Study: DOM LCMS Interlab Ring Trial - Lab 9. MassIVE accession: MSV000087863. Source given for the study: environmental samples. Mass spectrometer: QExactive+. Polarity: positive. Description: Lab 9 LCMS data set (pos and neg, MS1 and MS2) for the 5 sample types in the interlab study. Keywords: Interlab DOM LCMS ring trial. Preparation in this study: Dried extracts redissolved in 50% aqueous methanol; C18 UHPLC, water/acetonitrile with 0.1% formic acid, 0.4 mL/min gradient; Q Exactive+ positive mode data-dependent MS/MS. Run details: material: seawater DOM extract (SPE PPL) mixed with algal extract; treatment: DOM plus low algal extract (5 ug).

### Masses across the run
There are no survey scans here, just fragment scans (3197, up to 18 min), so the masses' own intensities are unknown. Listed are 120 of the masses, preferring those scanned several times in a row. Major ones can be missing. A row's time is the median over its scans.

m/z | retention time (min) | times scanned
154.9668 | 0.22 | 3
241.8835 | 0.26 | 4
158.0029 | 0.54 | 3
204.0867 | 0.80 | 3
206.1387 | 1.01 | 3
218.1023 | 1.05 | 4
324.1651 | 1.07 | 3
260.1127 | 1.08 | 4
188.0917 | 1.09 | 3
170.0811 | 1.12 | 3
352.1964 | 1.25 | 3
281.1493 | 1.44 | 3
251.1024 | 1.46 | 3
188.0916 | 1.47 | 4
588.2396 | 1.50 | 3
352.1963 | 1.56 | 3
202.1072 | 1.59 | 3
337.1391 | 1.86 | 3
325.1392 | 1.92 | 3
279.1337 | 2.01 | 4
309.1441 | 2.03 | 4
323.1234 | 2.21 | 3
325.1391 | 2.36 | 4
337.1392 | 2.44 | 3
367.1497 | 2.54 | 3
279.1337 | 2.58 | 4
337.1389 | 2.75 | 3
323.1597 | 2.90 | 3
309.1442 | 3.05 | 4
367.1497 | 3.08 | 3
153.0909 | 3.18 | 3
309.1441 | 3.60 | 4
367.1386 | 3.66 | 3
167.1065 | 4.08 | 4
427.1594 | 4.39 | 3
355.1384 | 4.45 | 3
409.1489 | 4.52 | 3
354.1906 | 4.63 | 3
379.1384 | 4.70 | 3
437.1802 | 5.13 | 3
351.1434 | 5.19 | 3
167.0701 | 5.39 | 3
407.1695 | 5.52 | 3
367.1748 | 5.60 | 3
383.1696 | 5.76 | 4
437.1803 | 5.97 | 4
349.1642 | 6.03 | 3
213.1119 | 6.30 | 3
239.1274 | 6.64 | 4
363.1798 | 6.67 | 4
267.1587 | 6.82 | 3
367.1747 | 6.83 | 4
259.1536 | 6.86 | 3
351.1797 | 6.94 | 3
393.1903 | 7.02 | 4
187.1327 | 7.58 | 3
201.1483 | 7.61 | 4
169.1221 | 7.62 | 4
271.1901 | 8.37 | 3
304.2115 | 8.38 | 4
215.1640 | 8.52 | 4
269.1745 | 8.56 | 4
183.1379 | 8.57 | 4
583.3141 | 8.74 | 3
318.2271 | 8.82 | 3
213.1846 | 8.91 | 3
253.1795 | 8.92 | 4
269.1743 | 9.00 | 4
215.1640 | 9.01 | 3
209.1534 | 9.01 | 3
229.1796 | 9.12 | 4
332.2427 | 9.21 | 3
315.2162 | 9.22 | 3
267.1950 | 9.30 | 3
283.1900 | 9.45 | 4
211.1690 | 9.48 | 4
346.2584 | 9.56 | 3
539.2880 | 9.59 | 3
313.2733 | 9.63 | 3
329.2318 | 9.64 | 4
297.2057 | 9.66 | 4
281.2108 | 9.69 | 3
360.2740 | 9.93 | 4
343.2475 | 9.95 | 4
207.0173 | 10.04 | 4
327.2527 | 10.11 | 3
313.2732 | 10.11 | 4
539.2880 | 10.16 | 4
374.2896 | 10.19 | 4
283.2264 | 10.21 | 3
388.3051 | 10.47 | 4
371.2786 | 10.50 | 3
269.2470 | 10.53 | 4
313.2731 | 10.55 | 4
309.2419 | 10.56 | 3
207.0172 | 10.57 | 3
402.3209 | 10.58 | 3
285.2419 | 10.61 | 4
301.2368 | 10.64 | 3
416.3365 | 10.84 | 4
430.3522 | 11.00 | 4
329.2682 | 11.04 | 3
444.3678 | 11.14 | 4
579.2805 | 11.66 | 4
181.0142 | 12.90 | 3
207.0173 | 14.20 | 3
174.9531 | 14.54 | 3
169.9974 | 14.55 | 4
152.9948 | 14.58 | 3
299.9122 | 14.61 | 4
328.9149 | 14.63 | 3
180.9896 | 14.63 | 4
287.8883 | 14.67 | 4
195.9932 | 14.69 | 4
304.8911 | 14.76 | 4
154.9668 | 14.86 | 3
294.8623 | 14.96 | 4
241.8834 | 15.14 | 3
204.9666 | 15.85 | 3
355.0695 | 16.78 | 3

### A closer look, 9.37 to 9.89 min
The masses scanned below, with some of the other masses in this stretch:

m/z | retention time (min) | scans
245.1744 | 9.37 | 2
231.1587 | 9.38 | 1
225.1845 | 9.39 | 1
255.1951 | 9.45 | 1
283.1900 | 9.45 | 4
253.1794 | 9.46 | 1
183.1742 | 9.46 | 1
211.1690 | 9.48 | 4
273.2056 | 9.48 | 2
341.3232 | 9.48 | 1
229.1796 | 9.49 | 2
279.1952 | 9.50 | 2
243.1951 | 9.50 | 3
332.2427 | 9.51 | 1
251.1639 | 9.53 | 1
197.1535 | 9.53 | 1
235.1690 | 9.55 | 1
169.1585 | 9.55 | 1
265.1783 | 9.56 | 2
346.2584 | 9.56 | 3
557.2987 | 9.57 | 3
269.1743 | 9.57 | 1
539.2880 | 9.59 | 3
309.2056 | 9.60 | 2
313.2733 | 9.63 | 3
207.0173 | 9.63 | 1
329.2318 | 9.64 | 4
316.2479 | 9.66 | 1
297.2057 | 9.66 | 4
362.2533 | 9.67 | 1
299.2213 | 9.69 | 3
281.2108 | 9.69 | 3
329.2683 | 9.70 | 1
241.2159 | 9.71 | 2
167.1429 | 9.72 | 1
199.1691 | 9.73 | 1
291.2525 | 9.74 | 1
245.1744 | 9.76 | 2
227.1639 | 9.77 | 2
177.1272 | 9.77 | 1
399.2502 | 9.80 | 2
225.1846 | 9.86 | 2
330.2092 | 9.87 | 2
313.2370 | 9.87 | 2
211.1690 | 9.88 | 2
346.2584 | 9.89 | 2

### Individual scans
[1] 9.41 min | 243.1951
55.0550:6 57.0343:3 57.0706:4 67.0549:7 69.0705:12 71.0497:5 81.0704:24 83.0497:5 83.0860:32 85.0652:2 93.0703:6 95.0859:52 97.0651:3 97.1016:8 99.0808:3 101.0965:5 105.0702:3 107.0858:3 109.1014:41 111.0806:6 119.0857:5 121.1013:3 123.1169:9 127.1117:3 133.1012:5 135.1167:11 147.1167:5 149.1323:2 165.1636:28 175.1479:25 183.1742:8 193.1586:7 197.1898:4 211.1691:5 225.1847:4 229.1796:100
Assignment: Likely formula C14H26O3 ([M+H]+, ion C14H27O3+).
Peak assignments:
m/z 55.0550 C4H7+
m/z 67.0549 C5H7+
m/z 69.0705 C5H9+
m/z 71.0497 C4H7O+
m/z 81.0704 C6H9+
m/z 83.0497 C5H7O+
m/z 83.0860 C6H11+
m/z 93.0703 C7H9+
m/z 95.0859 C7H11+
m/z 97.1016 C7H13+
m/z 101.0965 C6H13O+
m/z 109.1014 C8H13+
m/z 111.0806 C7H11O+
m/z 119.0857 C9H11+
m/z 123.1169 C9H15+
m/z 133.1012 C10H13+
m/z 147.1167 C11H15+
m/z 165.1636 C12H21+
m/z 175.1479 C13H19+
m/z 183.1742 C12H23O+
m/z 193.1586 C13H21O+
m/z 197.1898 C13H25O+
m/z 211.1691 C13H23O2+
m/z 229.1796 C13H25O3+
Possible structures for C14H26O3 [M+H]+ (probability):
methyl 11-oxotridecanoate, CCC(=O)CCCCCCCCCC(=O)OC, p=0.14
other, p=0.86

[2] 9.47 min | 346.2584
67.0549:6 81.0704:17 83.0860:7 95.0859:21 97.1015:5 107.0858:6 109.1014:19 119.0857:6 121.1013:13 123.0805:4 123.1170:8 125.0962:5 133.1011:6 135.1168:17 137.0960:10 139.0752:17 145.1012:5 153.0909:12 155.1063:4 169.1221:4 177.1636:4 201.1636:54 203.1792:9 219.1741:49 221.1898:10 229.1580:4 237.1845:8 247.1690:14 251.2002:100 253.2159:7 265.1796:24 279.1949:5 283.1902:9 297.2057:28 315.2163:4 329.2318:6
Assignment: Likely formula C18H32O5 ([M+NH4]+, ion C18H36NO5+).
Peak assignments:
m/z 67.0549 C5H7+
m/z 81.0704 C6H9+
m/z 83.0860 C6H11+
m/z 95.0859 C7H11+
m/z 97.1015 C7H13+
m/z 107.0858 C8H11+
m/z 109.1014 C8H13+
m/z 119.0857 C9H11+
m/z 121.1013 C9H13+
m/z 123.1170 C9H15+
m/z 125.0962 C8H13O+
m/z 133.1011 C10H13+
m/z 135.1168 C10H15+
m/z 137.0960 C9H13O+
m/z 139.0752 C8H11O2+
m/z 145.1012 C11H13+
m/z 153.0909 C9H13O2+
m/z 155.1063 C9H15O2+
m/z 201.1636 C15H21+
m/z 203.1792 C15H23+
m/z 219.1741 C15H23O+
m/z 221.1898 C15H25O+
m/z 247.1690 C16H23O2+
m/z 251.2002 C16H27O2+
m/z 253.2159 C16H29O2+
m/z 265.1796 C16H25O3+
m/z 283.1902 C16H27O4+
m/z 297.2057 C17H29O4+

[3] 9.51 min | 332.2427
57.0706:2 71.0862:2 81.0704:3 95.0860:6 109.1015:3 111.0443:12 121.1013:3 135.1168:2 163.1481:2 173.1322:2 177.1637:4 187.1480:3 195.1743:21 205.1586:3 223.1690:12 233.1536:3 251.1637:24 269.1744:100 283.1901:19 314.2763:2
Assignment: Likely formula C17H30O5 ([M+NH4]+, ion C17H34NO5+).
Peak assignments:
m/z 95.0860 C7H11+
m/z 111.0443 C6H7O2+
m/z 195.1743 C13H23O+
m/z 223.1690 C14H23O2+
m/z 269.1744 C15H25O4+
m/z 283.1901 C16H27O4+

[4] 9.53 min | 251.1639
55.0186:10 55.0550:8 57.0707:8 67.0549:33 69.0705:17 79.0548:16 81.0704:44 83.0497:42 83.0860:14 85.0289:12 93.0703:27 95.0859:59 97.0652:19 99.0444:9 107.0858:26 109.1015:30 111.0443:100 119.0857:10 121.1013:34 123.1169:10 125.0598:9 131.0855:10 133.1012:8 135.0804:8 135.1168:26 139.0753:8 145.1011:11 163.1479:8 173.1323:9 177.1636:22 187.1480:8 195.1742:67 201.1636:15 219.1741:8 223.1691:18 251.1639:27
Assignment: Ion formula C15H23O3+; adduct and structure open.
Peak assignments:
m/z 55.0186 C3H3O+
m/z 55.0550 C4H7+
m/z 57.0707 C4H9+
m/z 67.0549 C5H7+
m/z 69.0705 C5H9+
m/z 79.0548 C6H7+
m/z 81.0704 C6H9+
m/z 83.0497 C5H7O+
m/z 83.0860 C6H11+
m/z 85.0289 C4H5O2+
m/z 93.0703 C7H9+
m/z 95.0859 C7H11+
m/z 97.0652 C6H9O+
m/z 99.0444 C5H7O2+
m/z 107.0858 C8H11+
m/z 109.1015 C8H13+
m/z 111.0443 C6H7O2+
m/z 119.0857 C9H11+
m/z 121.1013 C9H13+
m/z 123.1169 C9H15+
m/z 125.0598 C7H9O2+
m/z 131.0855 C10H11+
m/z 133.1012 C10H13+
m/z 135.0804 C9H11O+
m/z 135.1168 C10H15+
m/z 139.0753 C8H11O2+
m/z 145.1011 C11H13+
m/z 163.1479 C12H19+
m/z 173.1323 C13H17+
m/z 177.1636 C13H21+
m/z 187.1480 C14H19+
m/z 195.1742 C13H23O+
m/z 223.1691 C14H23O2+
m/z 251.1639 C15H23O3+ precursor

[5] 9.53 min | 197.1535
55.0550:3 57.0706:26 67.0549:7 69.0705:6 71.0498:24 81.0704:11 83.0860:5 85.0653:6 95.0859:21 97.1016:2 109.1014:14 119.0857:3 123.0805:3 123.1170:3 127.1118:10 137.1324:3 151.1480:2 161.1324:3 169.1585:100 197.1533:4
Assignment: Ion formula C12H21O2+; adduct and structure open. Possibly formed in the source.
Peak assignments:
m/z 57.0706 C4H9+
m/z 67.0549 C5H7+
m/z 69.0705 C5H9+
m/z 71.0498 C4H7O+
m/z 81.0704 C6H9+
m/z 83.0860 C6H11+
m/z 85.0653 C5H9O+
m/z 95.0859 C7H11+
m/z 109.1014 C8H13+
m/z 127.1118 C8H15O+
m/z 169.1585 C11H21O+
m/z 197.1533 C12H21O2+ precursor

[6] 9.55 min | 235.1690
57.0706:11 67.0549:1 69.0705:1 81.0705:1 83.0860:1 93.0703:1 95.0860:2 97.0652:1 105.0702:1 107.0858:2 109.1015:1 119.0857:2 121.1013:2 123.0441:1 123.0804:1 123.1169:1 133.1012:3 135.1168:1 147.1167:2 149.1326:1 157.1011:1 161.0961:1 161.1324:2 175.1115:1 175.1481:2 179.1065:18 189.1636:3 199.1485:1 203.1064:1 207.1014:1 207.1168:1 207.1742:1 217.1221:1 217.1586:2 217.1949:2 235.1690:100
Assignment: Likely formula C15H22O2 ([M+H]+, ion C15H23O2+).
Peak assignments:
m/z 57.0706 C4H9+
m/z 81.0705 C6H9+
m/z 83.0860 C6H11+
m/z 93.0703 C7H9+
m/z 95.0860 C7H11+
m/z 105.0702 C8H9+
m/z 107.0858 C8H11+
m/z 109.1015 C8H13+
m/z 119.0857 C9H11+
m/z 121.1013 C9H13+
m/z 123.0441 C7H7O2+
m/z 123.0804 C8H11O+
m/z 123.1169 C9H15+
m/z 133.1012 C10H13+
m/z 135.1168 C10H15+
m/z 147.1167 C11H15+
m/z 161.0961 C11H13O+
m/z 161.1324 C12H17+
m/z 175.1115 C12H15O+
m/z 175.1481 C13H19+
m/z 179.1065 C11H15O2+
m/z 189.1636 C14H21+
m/z 207.1742 C14H23O+
m/z 217.1586 C15H21O+
m/z 235.1690 C15H23O2+ precursor
Possible structures for C15H22O2 [M+H]+ (probability):
3,5-Ditert-butyl-4-hydroxybenzaldehyde, CC(C)(C)c1cc(C=O)cc(C(C)(C)C)c1O, p=0.16
3,5-Di-tert-butylsalicylaldehyde, CC(C)(C)c1cc(C=O)c(O)c(C(C)(C)C)c1, p=0.04
other, p=0.80

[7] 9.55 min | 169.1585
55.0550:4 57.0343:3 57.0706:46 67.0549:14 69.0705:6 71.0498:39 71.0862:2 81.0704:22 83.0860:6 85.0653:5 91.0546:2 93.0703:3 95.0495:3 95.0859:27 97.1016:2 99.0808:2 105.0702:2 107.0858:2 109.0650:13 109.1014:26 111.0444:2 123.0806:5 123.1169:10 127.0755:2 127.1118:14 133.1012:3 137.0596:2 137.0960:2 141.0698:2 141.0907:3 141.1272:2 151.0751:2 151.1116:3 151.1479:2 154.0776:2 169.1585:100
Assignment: Ion formula C11H21O+; adduct and structure open. Possibly formed in the source.
Peak assignments:
m/z 55.0550 C4H7+
m/z 57.0343 C3H5O+
m/z 57.0706 C4H9+
m/z 67.0549 C5H7+
m/z 69.0705 C5H9+
m/z 71.0498 C4H7O+
m/z 71.0862 C5H11+
m/z 81.0704 C6H9+
m/z 83.0860 C6H11+
m/z 85.0653 C5H9O+
m/z 95.0859 C7H11+
m/z 107.0858 C8H11+
m/z 109.1014 C8H13+
m/z 123.1169 C9H15+
m/z 127.1118 C8H15O+
m/z 151.1479 C11H19+
m/z 169.1585 C11H21O+ precursor

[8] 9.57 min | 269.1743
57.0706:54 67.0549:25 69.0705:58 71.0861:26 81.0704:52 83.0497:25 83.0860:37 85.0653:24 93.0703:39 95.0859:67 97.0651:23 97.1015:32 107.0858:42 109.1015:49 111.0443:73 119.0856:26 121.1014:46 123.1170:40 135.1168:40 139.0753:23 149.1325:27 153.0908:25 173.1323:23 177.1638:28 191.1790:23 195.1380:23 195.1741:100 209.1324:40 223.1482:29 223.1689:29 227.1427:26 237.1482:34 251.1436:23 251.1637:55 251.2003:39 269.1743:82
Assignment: Ion formula C15H25O4+; adduct and structure open.
Peak assignments:
m/z 57.0706 C4H9+
m/z 67.0549 C5H7+
m/z 69.0705 C5H9+
m/z 71.0861 C5H11+
m/z 81.0704 C6H9+
m/z 83.0497 C5H7O+
m/z 83.0860 C6H11+
m/z 85.0653 C5H9O+
m/z 93.0703 C7H9+
m/z 95.0859 C7H11+
m/z 97.0651 C6H9O+
m/z 97.1015 C7H13+
m/z 107.0858 C8H11+
m/z 109.1015 C8H13+
m/z 111.0443 C6H7O2+
m/z 119.0856 C9H11+
m/z 121.1014 C9H13+
m/z 123.1170 C9H15+
m/z 135.1168 C10H15+
m/z 139.0753 C8H11O2+
m/z 149.1325 C11H17+
m/z 153.0908 C9H13O2+
m/z 173.1323 C13H17+
m/z 177.1638 C13H21+
m/z 191.1790 C14H23+
m/z 195.1380 C12H19O2+
m/z 195.1741 C13H23O+
m/z 223.1689 C14H23O2+
m/z 237.1482 C14H21O3+
m/z 269.1743 C15H25O4+ precursor

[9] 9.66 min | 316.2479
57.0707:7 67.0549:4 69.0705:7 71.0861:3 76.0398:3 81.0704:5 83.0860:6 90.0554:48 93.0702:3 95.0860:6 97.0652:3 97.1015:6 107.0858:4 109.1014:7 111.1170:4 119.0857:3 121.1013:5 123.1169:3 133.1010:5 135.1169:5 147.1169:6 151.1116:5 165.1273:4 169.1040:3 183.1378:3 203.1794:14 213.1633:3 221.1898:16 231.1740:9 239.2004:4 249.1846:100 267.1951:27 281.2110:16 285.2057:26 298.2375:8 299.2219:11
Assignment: Ion formula C17H34NO4+; adduct and structure open.
Peak assignments:
m/z 57.0707 C4H9+
m/z 69.0705 C5H9+
m/z 81.0704 C6H9+
m/z 83.0860 C6H11+
m/z 95.0860 C7H11+
m/z 97.1015 C7H13+
m/z 109.1014 C8H13+
m/z 121.1013 C9H13+
m/z 133.1010 C10H13+
m/z 135.1169 C10H15+
m/z 147.1169 C11H15+
m/z 151.1116 C10H15O+
m/z 203.1794 C15H23+
m/z 221.1898 C15H25O+
m/z 231.1740 C16H23O+
m/z 239.2004 C15H27O2+
m/z 249.1846 C16H25O2+
m/z 281.2110 C17H29O3+
m/z 285.2057 C16H29O4+
m/z 298.2375 C17H32NO3+
m/z 299.2219 C17H31O4+

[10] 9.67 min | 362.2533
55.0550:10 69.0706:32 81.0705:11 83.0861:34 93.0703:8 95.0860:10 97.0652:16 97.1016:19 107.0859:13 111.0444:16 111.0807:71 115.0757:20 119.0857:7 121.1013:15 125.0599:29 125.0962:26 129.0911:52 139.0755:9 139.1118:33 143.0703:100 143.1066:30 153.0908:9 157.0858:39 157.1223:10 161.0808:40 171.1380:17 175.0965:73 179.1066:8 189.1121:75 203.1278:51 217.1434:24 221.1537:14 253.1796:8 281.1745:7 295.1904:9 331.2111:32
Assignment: Likely formula C18H32O6 ([M+NH4]+, ion C18H36NO6+).
Peak assignments:
m/z 55.0550 C4H7+
m/z 69.0706 C5H9+
m/z 81.0705 C6H9+
m/z 83.0861 C6H11+
m/z 93.0703 C7H9+
m/z 95.0860 C7H11+
m/z 97.0652 C6H9O+
m/z 97.1016 C7H13+
m/z 107.0859 C8H11+
m/z 111.0444 C6H7O2+
m/z 111.0807 C7H11O+
m/z 115.0757 C6H11O2+
m/z 119.0857 C9H11+
m/z 121.1013 C9H13+
m/z 125.0599 C7H9O2+
m/z 125.0962 C8H13O+
m/z 129.0911 C7H13O2+
m/z 139.0755 C8H11O2+
m/z 139.1118 C9H15O+
m/z 143.0703 C7H11O3+
m/z 143.1066 C8H15O2+
m/z 153.0908 C9H13O2+
m/z 157.0858 C8H13O3+
m/z 157.1223 C9H17O2+
m/z 161.0808 C7H13O4+
m/z 171.1380 C10H19O2+
m/z 175.0965 C8H15O4+
m/z 179.1066 C11H15O2+
m/z 189.1121 C9H17O4+
m/z 203.1278 C10H19O4+
m/z 217.1434 C11H21O4+
m/z 253.1796 C15H25O3+
m/z 281.1745 C16H25O4+
m/z 295.1904 C17H27O4+

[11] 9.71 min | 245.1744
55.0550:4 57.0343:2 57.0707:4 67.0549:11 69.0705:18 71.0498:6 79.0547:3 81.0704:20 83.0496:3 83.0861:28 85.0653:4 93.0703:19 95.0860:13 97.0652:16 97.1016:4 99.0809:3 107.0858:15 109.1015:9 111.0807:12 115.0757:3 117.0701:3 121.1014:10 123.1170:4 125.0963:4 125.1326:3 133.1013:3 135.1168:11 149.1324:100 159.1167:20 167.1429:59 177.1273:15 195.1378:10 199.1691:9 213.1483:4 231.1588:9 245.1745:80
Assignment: Level 3: related to the [M+H]+ ion of Dodecanedioic acid, O=C(O)CCCCCCCCCCC(=O)O, with +CH2 (+14.0157 Da). 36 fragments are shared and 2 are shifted. Ion C13H25O4+, neutral C13H24O4. Suggests one more CH2 (methylated form or homolog).
Peak assignments:
m/z 55.0550 C4H7+
m/z 57.0343 C3H5O+
m/z 57.0707 C4H9+
m/z 67.0549 C5H7+
m/z 69.0705 C5H9+
m/z 71.0498 C4H7O+
m/z 79.0547 C6H7+
m/z 81.0704 C6H9+
m/z 83.0496 C5H7O+
m/z 83.0861 C6H11+
m/z 85.0653 C5H9O+
m/z 93.0703 C7H9+
m/z 95.0860 C7H11+
m/z 97.0652 C6H9O+
m/z 97.1016 C7H13+
m/z 99.0809 C6H11O+
m/z 107.0858 C8H11+
m/z 109.1015 C8H13+
m/z 111.0807 C7H11O+
m/z 115.0757 C6H11O2+
m/z 117.0701 C9H9+
m/z 121.1014 C9H13+
m/z 123.1170 C9H15+
m/z 125.0963 C8H13O+
m/z 125.1326 C9H17+
m/z 133.1013 C10H13+
m/z 135.1168 C10H15+
m/z 149.1324 C11H17+
m/z 159.1167 C12H15+
m/z 167.1429 C11H19O+
m/z 177.1273 C12H17O+
m/z 195.1378 C12H19O2+
m/z 199.1691 C12H23O2+
m/z 213.1483 C12H21O3+
m/z 231.1588 C12H23O4+
m/z 245.1745 C13H25O4+ precursor

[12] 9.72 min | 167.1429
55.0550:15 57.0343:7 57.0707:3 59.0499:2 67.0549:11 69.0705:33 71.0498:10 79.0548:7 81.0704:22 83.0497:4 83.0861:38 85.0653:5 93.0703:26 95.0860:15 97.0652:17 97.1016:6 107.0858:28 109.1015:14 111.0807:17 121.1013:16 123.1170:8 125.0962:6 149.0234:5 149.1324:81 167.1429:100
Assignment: Ion formula C11H19O+; adduct and structure open.
Peak assignments:
m/z 55.0550 C4H7+
m/z 57.0343 C3H5O+
m/z 57.0707 C4H9+
m/z 67.0549 C5H7+
m/z 69.0705 C5H9+
m/z 71.0498 C4H7O+
m/z 79.0548 C6H7+
m/z 81.0704 C6H9+
m/z 83.0497 C5H7O+
m/z 83.0861 C6H11+
m/z 85.0653 C5H9O+
m/z 93.0703 C7H9+
m/z 95.0860 C7H11+
m/z 97.0652 C6H9O+
m/z 97.1016 C7H13+
m/z 107.0858 C8H11+
m/z 109.1015 C8H13+
m/z 111.0807 C7H11O+
m/z 121.1013 C9H13+
m/z 123.1170 C9H15+
m/z 125.0962 C8H13O+
m/z 149.1324 C11H17+
m/z 167.1429 C11H19O+ precursor

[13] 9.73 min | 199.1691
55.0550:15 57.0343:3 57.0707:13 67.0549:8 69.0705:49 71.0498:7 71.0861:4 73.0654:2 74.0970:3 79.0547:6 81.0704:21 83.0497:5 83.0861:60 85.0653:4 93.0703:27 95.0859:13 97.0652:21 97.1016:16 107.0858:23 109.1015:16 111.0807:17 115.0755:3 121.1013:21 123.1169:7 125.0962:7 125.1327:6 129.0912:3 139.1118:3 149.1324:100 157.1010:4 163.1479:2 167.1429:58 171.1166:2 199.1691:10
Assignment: Ion formula C12H23O2+; adduct and structure open.
Peak assignments:
m/z 55.0550 C4H7+
m/z 57.0707 C4H9+
m/z 67.0549 C5H7+
m/z 69.0705 C5H9+
m/z 71.0498 C4H7O+
m/z 79.0547 C6H7+
m/z 81.0704 C6H9+
m/z 83.0497 C5H7O+
m/z 83.0861 C6H11+
m/z 93.0703 C7H9+
m/z 95.0859 C7H11+
m/z 97.0652 C6H9O+
m/z 97.1016 C7H13+
m/z 107.0858 C8H11+
m/z 109.1015 C8H13+
m/z 111.0807 C7H11O+
m/z 121.1013 C9H13+
m/z 123.1169 C9H15+
m/z 125.0962 C8H13O+
m/z 125.1327 C9H17+
m/z 149.1324 C11H17+
m/z 167.1429 C11H19O+
m/z 199.1691 C12H23O2+ precursor

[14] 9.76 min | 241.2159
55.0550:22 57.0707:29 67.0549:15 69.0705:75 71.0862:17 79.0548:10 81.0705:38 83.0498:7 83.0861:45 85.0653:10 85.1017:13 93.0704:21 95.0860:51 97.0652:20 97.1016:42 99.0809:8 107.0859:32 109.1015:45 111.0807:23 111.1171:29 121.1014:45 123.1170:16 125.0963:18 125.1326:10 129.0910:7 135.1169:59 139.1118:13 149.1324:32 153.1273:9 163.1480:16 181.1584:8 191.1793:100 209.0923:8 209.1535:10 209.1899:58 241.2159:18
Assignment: Ion formula C15H29O2+; adduct and structure open. Likely class: Fatty Acyls.
Peak assignments:
m/z 55.0550 C4H7+
m/z 57.0707 C4H9+
m/z 67.0549 C5H7+
m/z 69.0705 C5H9+
m/z 71.0862 C5H11+
m/z 79.0548 C6H7+
m/z 81.0705 C6H9+
m/z 83.0498 C5H7O+
m/z 83.0861 C6H11+
m/z 85.0653 C5H9O+
m/z 85.1017 C6H13+
m/z 93.0704 C7H9+
m/z 95.0860 C7H11+
m/z 97.0652 C6H9O+
m/z 97.1016 C7H13+
m/z 99.0809 C6H11O+
m/z 107.0859 C8H11+
m/z 109.1015 C8H13+
m/z 111.0807 C7H11O+
m/z 111.1171 C8H15+
m/z 121.1014 C9H13+
m/z 123.1170 C9H15+
m/z 125.0963 C8H13O+
m/z 125.1326 C9H17+
m/z 129.0910 C7H13O2+
m/z 139.1118 C9H15O+
m/z 153.1273 C10H17O+
m/z 163.1480 C12H19+
m/z 181.1584 C12H21O+
m/z 191.1793 C14H23+
m/z 209.1899 C14H25O+
m/z 241.2159 C15H29O2+ precursor

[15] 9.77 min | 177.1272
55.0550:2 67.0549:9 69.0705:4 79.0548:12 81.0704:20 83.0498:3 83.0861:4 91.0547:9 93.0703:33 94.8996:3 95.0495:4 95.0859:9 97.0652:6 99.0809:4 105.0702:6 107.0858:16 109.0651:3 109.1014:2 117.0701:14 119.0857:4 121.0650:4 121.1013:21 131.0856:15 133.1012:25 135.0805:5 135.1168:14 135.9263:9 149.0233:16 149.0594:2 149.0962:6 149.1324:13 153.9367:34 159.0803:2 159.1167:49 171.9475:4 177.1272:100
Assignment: Ion formula C12H17O+; adduct and structure open.
Peak assignments:
m/z 67.0549 C5H7+
m/z 69.0705 C5H9+
m/z 79.0548 C6H7+
m/z 81.0704 C6H9+
m/z 83.0498 C5H7O+
m/z 83.0861 C6H11+
m/z 91.0547 C7H7+
m/z 93.0703 C7H9+
m/z 95.0495 C6H7O+
m/z 95.0859 C7H11+
m/z 97.0652 C6H9O+
m/z 99.0809 C6H11O+
m/z 105.0702 C8H9+
m/z 107.0858 C8H11+
m/z 109.0651 C7H9O+
m/z 109.1014 C8H13+
m/z 117.0701 C9H9+
m/z 119.0857 C9H11+
m/z 121.0650 C8H9O+
m/z 121.1013 C9H13+
m/z 131.0856 C10H11+
m/z 133.1012 C10H13+
m/z 135.0805 C9H11O+
m/z 135.1168 C10H15+
m/z 149.0962 C10H13O+
m/z 149.1324 C11H17+
m/z 159.1167 C12H15+
m/z 177.1272 C12H17O+ precursor

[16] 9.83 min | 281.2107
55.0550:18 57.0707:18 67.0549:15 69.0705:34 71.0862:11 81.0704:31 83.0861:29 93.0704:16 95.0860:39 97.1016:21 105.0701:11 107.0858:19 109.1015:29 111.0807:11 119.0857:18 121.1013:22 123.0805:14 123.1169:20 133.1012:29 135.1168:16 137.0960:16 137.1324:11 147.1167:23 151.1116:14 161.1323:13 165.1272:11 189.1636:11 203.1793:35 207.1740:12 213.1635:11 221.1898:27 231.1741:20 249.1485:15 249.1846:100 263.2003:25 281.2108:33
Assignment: Ion formula C17H29O3+; adduct and structure open.
Peak assignments:
m/z 55.0550 C4H7+
m/z 57.0707 C4H9+
m/z 67.0549 C5H7+
m/z 69.0705 C5H9+
m/z 71.0862 C5H11+
m/z 81.0704 C6H9+
m/z 83.0861 C6H11+
m/z 93.0704 C7H9+
m/z 95.0860 C7H11+
m/z 97.1016 C7H13+
m/z 105.0701 C8H9+
m/z 107.0858 C8H11+
m/z 109.1015 C8H13+
m/z 111.0807 C7H11O+
m/z 119.0857 C9H11+
m/z 121.1013 C9H13+
m/z 123.0805 C8H11O+
m/z 123.1169 C9H15+
m/z 133.1012 C10H13+
m/z 135.1168 C10H15+
m/z 137.0960 C9H13O+
m/z 137.1324 C10H17+
m/z 147.1167 C11H15+
m/z 151.1116 C10H15O+
m/z 161.1323 C12H17+
m/z 165.1272 C11H17O+
m/z 189.1636 C14H21+
m/z 203.1793 C15H23+
m/z 207.1740 C14H23O+
m/z 213.1635 C16H21+
m/z 221.1898 C15H25O+
m/z 231.1741 C16H23O+
m/z 249.1846 C16H25O2+
m/z 263.2003 C17H27O2+
m/z 281.2108 C17H29O3+ precursor

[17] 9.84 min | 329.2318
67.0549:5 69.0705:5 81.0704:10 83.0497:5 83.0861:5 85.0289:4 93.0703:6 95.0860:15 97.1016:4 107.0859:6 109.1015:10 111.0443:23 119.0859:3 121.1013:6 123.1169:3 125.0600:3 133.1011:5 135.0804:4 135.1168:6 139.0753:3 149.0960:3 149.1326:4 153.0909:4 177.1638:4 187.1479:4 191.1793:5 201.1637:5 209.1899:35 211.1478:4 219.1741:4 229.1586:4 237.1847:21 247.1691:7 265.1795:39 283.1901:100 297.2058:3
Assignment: This mass peaks at the same time as that of scan 2, and the two masses fit one molecule, C18H32O5, as [M+NH4]+ there and [M+H]+ here. That would make the ion C18H33O5+.
Peak assignments:
m/z 67.0549 C5H7+
m/z 69.0705 C5H9+
m/z 81.0704 C6H9+
m/z 83.0497 C5H7O+
m/z 83.0861 C6H11+
m/z 85.0289 C4H5O2+
m/z 93.0703 C7H9+
m/z 95.0860 C7H11+
m/z 97.1016 C7H13+
m/z 107.0859 C8H11+
m/z 109.1015 C8H13+
m/z 111.0443 C6H7O2+
m/z 121.1013 C9H13+
m/z 133.1011 C10H13+
m/z 135.1168 C10H15+
m/z 153.0909 C9H13O2+
m/z 191.1793 C14H23+
m/z 201.1637 C15H21+
m/z 209.1899 C14H25O+
m/z 211.1478 C16H19+
m/z 219.1741 C15H23O+
m/z 237.1847 C15H25O2+
m/z 247.1691 C16H23O2+
m/z 265.1795 C16H25O3+
m/z 283.1901 C16H27O4+

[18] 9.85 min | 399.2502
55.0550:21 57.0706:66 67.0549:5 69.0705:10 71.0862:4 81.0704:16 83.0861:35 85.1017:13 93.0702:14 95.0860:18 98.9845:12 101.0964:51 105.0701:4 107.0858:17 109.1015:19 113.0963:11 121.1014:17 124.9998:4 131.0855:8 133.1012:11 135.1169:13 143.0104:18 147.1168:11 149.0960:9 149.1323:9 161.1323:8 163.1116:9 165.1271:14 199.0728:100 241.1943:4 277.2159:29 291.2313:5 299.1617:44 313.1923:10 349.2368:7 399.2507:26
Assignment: [M+H]+ of C18H39O7P; best candidate, uncertain: Tri(butoxyethyl)phosphate, CCCCOCCOP(=O)(OCCOCCCC)OCCOCCCC.
Peak assignments:
m/z 55.0550 C4H7+
m/z 57.0706 C4H9+
m/z 67.0549 C5H7+
m/z 69.0705 C5H9+
m/z 71.0862 C5H11+
m/z 81.0704 C6H9+
m/z 83.0861 C6H11+
m/z 85.1017 C6H13+
m/z 93.0702 C7H9+
m/z 95.0860 C7H11+
m/z 98.9845 H4O4P+
m/z 101.0964 C6H13O+
m/z 105.0701 C8H9+
m/z 107.0858 C8H11+
m/z 109.1015 C8H13+
m/z 113.0963 C7H13O+
m/z 121.1014 C9H13+
m/z 124.9998 C2H6O4P+
m/z 131.0855 C10H11+
m/z 133.1012 C10H13+
m/z 135.1169 C10H15+
m/z 143.0104 C2H8O5P+
m/z 147.1168 C11H15+
m/z 149.0960 C10H13O+
m/z 149.1323 C11H17+
m/z 161.1323 C12H17+
m/z 163.1116 C11H15O+
m/z 165.1271 C11H17O+
m/z 199.0728 C6H16O5P+
m/z 299.1617 C12H28O6P+
m/z 399.2507 C18H40O7P+ precursor
Possible structures for C18H39O7P [M+H]+ (probability):
Tri(butoxyethyl)phosphate, CCCCOCCOP(=O)(OCCOCCCC)OCCOCCCC, p=0.61
other, p=0.39

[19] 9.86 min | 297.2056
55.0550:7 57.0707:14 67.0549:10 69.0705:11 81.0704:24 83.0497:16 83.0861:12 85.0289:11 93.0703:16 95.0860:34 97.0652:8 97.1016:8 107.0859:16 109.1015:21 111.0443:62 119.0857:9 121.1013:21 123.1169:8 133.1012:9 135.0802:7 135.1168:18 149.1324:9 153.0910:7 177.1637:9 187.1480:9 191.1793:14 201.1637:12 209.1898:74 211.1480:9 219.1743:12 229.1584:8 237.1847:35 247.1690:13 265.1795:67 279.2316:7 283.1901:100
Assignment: Likely formula C17H28O4 ([M+H]+, ion C17H29O4+).
Peak assignments:
m/z 55.0550 C4H7+
m/z 57.0707 C4H9+
m/z 67.0549 C5H7+
m/z 69.0705 C5H9+
m/z 81.0704 C6H9+
m/z 83.0497 C5H7O+
m/z 83.0861 C6H11+
m/z 85.0289 C4H5O2+
m/z 93.0703 C7H9+
m/z 95.0860 C7H11+
m/z 97.0652 C6H9O+
m/z 97.1016 C7H13+
m/z 107.0859 C8H11+
m/z 109.1015 C8H13+
m/z 111.0443 C6H7O2+
m/z 119.0857 C9H11+
m/z 121.1013 C9H13+
m/z 123.1169 C9H15+
m/z 133.1012 C10H13+
m/z 135.0802 C9H11O+
m/z 135.1168 C10H15+
m/z 149.1324 C11H17+
m/z 153.0910 C9H13O2+
m/z 177.1637 C13H21+
m/z 187.1480 C14H19+
m/z 191.1793 C14H23+
m/z 201.1637 C15H21+
m/z 209.1898 C14H25O+
m/z 211.1480 C16H19+
m/z 219.1743 C15H23O+
m/z 229.1584 C16H21O+
m/z 237.1847 C15H25O2+
m/z 247.1690 C16H23O2+
m/z 265.1795 C16H25O3+
m/z 283.1901 C16H27O4+

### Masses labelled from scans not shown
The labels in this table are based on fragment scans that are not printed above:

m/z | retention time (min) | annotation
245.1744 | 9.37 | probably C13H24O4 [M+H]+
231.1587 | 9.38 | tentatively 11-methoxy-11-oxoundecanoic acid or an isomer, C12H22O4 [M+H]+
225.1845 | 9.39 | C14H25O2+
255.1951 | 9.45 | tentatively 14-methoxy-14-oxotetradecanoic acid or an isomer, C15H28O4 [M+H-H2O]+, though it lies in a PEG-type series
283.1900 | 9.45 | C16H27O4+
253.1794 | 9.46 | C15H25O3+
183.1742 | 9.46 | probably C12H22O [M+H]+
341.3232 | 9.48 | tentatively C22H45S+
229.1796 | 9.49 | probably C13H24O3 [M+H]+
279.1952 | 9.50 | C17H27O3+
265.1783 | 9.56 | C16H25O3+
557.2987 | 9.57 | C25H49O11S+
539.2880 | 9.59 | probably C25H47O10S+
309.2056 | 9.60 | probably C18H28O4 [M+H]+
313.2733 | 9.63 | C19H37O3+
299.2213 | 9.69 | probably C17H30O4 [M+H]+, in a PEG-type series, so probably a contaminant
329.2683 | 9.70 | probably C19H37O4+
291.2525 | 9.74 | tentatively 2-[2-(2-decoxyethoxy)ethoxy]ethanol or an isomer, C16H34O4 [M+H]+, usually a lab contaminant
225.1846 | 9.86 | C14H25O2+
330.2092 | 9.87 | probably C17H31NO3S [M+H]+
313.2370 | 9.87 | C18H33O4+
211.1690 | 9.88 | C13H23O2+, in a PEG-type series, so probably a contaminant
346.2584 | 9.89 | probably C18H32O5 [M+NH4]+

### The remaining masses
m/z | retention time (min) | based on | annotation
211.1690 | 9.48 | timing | probably [M+H-H2O]+ of the molecule that gives 229.1796 (C13H24O3)
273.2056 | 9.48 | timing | probably [M+H]+ of the molecule that gives 255.1951 (tentatively 14-methoxy-14-oxotetradecanoic acid or an isomer), though it lies in a PEG-type series
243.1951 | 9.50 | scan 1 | probably C14H26O3 [M+H]+
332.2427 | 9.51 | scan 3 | probably C17H30O5 [M+NH4]+
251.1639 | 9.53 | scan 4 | C15H23O3+
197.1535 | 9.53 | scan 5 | C12H21O2+
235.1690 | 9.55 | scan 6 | probably C15H22O2 [M+H]+
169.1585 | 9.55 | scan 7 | C11H21O+
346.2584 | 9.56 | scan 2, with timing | probably [M+NH4]+ of the molecule that gives 329.2318 (C18H32O5)
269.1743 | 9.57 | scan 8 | C15H25O4+
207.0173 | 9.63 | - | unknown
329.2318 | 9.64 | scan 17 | probably C18H32O5 [M+H]+
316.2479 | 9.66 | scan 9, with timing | probably [M+NH4]+ of the molecule that gives 299.2213 (C17H30O4), in a PEG-type series, so probably a contaminant
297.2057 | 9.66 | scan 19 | probably C17H28O4 [M+H]+
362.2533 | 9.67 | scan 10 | probably C18H32O6 [M+NH4]+
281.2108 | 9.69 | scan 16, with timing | probably [M+H-H2O]+ of the molecule that gives 299.2213 (C17H30O4), in a PEG-type series, so probably a contaminant
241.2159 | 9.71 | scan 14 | C15H29O2+
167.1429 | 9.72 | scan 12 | C11H19O+, in a PEG-type series, so probably a contaminant
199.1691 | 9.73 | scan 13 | C12H23O2+
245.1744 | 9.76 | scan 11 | probably C13H24O4 [M+H]+
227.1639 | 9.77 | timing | probably [M+H-H2O]+ of the molecule that gives 245.1744 (C13H24O4)
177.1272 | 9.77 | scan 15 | C12H17O+
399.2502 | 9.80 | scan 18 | tentatively Tri(butoxyethyl)phosphate, C18H39O7P [M+H]+, usually a lab contaminant

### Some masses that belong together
- At 9.45 min, 2 masses probably come from one molecule, tentatively 14-methoxy-14-oxotetradecanoic acid or an isomer (C15H28O4), though it lies in a PEG-type series: 255.1951 [M+H-H2O]+ and 273.2056 [M+H]+.
- At 9.49 min, 2 masses probably come from one molecule, C13H24O3: 229.1796 [M+H]+ and 211.1690 [M+H-H2O]+.
- At 9.64 min, 2 masses probably come from one molecule, C18H32O5: 329.2318 [M+H]+ and 346.2584 [M+NH4]+.
- At 9.69 min, 3 masses probably come from one molecule, C17H30O4, in a PEG-type series, so probably a contaminant: 299.2213 [M+H]+, 316.2479 [M+NH4]+ and 281.2108 [M+H-H2O]+.
- At 9.76 min, 2 masses probably come from one molecule, C13H24O4: 245.1744 [M+H]+ and 227.1639 [M+H-H2O]+.